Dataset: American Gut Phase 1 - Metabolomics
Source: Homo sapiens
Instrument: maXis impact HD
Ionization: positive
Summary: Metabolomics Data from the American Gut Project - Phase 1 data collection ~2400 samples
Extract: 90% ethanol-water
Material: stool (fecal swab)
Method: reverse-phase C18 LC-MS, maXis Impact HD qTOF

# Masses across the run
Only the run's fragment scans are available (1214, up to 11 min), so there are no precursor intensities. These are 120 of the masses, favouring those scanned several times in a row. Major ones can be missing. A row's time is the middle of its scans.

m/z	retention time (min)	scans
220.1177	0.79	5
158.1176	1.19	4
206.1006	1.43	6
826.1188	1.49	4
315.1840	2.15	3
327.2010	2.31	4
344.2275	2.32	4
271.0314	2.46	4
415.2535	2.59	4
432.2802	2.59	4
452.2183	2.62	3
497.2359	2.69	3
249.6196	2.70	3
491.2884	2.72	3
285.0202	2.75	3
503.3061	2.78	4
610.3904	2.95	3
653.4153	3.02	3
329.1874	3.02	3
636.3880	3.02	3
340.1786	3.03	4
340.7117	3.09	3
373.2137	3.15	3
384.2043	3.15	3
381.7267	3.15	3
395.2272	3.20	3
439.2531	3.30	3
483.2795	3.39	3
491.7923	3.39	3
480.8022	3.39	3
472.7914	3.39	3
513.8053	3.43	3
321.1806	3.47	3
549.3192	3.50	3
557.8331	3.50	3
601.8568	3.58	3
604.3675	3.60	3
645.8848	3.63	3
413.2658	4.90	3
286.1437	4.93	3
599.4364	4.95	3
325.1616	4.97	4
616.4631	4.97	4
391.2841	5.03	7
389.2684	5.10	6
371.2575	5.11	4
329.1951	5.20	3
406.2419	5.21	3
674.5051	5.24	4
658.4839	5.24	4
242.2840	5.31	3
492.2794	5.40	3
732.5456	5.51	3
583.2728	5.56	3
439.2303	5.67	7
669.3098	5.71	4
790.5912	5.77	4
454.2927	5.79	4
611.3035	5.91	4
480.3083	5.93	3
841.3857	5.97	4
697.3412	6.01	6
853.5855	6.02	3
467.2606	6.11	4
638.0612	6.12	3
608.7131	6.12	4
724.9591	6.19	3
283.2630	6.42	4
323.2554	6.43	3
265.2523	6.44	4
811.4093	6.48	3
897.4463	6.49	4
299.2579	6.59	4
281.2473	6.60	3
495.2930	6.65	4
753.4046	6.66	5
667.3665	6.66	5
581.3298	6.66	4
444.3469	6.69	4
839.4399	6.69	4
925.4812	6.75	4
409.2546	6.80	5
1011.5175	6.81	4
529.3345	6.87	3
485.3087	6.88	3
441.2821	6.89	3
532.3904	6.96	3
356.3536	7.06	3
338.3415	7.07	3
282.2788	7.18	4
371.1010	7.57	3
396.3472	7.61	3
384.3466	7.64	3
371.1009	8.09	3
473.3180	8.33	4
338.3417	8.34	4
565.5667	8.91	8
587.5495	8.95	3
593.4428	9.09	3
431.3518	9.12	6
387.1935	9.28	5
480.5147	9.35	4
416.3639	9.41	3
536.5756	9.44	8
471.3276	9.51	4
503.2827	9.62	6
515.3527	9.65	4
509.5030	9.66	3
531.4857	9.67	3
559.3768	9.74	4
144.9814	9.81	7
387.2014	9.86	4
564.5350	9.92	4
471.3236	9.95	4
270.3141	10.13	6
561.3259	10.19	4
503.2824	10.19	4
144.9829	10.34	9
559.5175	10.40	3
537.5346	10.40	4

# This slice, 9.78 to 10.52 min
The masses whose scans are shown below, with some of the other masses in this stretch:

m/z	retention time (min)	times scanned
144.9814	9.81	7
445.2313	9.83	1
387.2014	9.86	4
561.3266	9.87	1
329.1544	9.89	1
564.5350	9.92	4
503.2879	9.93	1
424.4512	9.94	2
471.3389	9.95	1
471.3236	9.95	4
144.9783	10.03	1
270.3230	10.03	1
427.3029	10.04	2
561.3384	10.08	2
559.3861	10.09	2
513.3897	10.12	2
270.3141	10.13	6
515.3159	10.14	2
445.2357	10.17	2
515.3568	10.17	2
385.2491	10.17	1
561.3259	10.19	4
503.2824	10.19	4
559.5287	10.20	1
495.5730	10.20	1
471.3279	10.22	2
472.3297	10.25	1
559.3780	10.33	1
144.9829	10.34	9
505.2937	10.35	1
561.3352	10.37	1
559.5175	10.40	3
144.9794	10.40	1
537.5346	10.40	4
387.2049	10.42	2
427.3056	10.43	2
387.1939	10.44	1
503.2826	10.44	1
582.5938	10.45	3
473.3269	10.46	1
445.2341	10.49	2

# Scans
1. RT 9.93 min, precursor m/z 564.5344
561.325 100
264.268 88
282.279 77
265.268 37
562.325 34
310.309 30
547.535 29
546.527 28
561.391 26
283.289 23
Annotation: ceramide; Cer 18:1;O2/18:1; C36H69NO3; [M+H]+.
Peak formulas, by exact mass:
  310.309 C20H40NO+
  282.279 C18H36NO+
  264.268 C18H34N+

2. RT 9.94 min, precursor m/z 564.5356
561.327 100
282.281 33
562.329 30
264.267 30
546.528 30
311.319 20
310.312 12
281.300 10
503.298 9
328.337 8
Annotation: Tentative composition C36H70NO3+.

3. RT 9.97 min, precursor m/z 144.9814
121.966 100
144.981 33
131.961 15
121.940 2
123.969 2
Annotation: Tentative composition C2H7ClO3P+. Some main peaks are unassigned, so the spectrum may be mixed.

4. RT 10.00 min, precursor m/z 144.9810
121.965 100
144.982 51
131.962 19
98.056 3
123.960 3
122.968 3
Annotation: Likely inorganic or metal-containing ion. Estimated probability 0.80.

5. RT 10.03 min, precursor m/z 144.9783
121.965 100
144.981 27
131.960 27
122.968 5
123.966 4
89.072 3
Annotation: Likely inorganic or metal-containing ion. This scan alone may not settle the call. Estimated probability 0.71.

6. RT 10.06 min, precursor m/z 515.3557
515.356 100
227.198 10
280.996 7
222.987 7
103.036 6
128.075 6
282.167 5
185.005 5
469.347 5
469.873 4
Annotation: Tentative composition C26H52NaO8+.

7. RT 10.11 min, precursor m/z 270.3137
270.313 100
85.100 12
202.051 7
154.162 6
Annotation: Tentative composition C18H40N+. This scan alone may not settle the call.

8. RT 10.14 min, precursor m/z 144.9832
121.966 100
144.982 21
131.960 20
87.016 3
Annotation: Tentative composition C5H2N2NaS+. Some main peaks are unassigned, so the spectrum may be mixed.

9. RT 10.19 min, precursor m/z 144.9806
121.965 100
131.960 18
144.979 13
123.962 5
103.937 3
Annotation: Likely inorganic or metal-containing ion. Estimated probability 0.80.

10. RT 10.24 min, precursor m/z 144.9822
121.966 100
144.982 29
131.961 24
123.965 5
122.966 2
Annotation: Likely inorganic or metal-containing ion. Estimated probability 0.80.

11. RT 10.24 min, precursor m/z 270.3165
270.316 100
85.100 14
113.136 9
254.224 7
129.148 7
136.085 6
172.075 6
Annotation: Tentative composition C18H40N+.

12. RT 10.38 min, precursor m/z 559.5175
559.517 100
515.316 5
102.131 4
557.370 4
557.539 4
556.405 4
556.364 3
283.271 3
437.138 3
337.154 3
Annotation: Composition C34H68N2NaO2+; not identified further. Another ion of the same compound would help confirm this.

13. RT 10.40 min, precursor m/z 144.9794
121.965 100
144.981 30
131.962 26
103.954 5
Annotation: Likely inorganic or metal-containing ion. Estimated probability 0.80.

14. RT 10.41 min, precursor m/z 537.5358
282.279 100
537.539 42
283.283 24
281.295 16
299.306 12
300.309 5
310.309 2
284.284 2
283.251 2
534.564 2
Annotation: [M+H]+ of C34H68N2O2; a weak lead is N-[2-(hexadecanoylamino)ethyl]hexadecanamide, CCCCCCCCCCCCCCCC(=O)NCCNC(=O)CCCCCCCCCCCCCCC or something close to it. Estimated probability 0.67. Likely class: Fatty Acyls.
Peak formulas, by exact mass:
  299.306 C18H39N2O+
  282.279 C18H36NO+
  281.295 C18H37N2+

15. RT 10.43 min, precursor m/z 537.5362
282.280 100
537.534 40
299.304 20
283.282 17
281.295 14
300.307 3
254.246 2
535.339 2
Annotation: Composition C34H69N2O2+; not identified further. This scan alone may not settle the call.

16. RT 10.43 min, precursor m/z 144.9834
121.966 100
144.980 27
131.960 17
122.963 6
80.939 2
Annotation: Tentative composition C5H2N2NaS+. This scan alone may not settle the call. Some main peaks are unassigned, so the spectrum may be mixed.

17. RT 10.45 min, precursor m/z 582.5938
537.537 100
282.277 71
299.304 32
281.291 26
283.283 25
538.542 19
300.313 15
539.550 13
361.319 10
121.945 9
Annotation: Tentative composition C36H76N3O2+. This scan alone may not settle the call.

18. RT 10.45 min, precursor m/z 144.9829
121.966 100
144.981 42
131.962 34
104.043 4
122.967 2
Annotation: Tentative composition C5H2N2NaS+. This scan alone may not settle the call. Some main peaks are unassigned, so the spectrum may be mixed.

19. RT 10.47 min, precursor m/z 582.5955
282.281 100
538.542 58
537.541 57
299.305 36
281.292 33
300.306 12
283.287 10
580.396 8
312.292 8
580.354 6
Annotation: Tentative composition C36H76N3O2+. This scan alone may not settle the call.

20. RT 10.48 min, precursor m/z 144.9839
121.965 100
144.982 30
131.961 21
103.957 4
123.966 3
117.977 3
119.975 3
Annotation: Tentative composition C5H2N2NaS+. This scan alone may not settle the call. Some main peaks are unassigned, so the spectrum may be mixed.

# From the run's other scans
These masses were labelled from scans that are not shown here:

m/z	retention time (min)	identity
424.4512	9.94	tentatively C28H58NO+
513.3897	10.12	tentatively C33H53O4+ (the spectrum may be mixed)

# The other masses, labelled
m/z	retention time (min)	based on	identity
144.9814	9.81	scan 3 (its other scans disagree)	tentatively C2H7ClO3P+ (the spectrum may be mixed)
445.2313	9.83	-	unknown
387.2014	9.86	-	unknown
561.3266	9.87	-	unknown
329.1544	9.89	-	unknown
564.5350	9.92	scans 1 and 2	Cer 18:1;O2/18:1, C36H69NO3 [M+H]+
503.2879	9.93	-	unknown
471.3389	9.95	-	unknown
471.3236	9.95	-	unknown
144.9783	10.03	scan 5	probably an inorganic or metal-containing ion
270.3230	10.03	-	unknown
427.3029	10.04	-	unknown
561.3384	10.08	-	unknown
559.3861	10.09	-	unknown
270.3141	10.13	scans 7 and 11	tentatively C18H40N+
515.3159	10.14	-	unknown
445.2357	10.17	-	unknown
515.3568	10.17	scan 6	tentatively C26H52NaO8+
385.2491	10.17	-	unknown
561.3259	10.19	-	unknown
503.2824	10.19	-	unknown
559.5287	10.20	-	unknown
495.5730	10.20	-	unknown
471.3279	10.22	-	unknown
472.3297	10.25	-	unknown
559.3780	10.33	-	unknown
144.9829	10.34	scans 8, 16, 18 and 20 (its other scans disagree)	tentatively C5H2N2NaS+ (the spectrum may be mixed)
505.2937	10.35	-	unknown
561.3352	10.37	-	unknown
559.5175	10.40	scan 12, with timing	probably [M+Na]+ of the molecule that gives 537.5346 (tentatively N-[2-(hexadecanoylamino)ethyl]hexadecanamide or an isomer), usually a lab contaminant
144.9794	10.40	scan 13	probably an inorganic or metal-containing ion
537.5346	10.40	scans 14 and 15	tentatively N-[2-(hexadecanoylamino)ethyl]hexadecanamide or an isomer, C34H68N2O2 [M+H]+, usually a lab contaminant
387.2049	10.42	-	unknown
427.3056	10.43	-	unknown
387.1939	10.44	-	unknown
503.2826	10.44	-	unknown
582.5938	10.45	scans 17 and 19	tentatively C36H76N3O2+
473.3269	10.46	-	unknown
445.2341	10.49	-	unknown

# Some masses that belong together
- At 10.40 min, 2 masses probably come from one molecule, tentatively N-[2-(hexadecanoylamino)ethyl]hexadecanamide or an isomer (C34H68N2O2), usually a lab contaminant: 537.5346 [M+H]+ and 559.5175 [M+Na]+.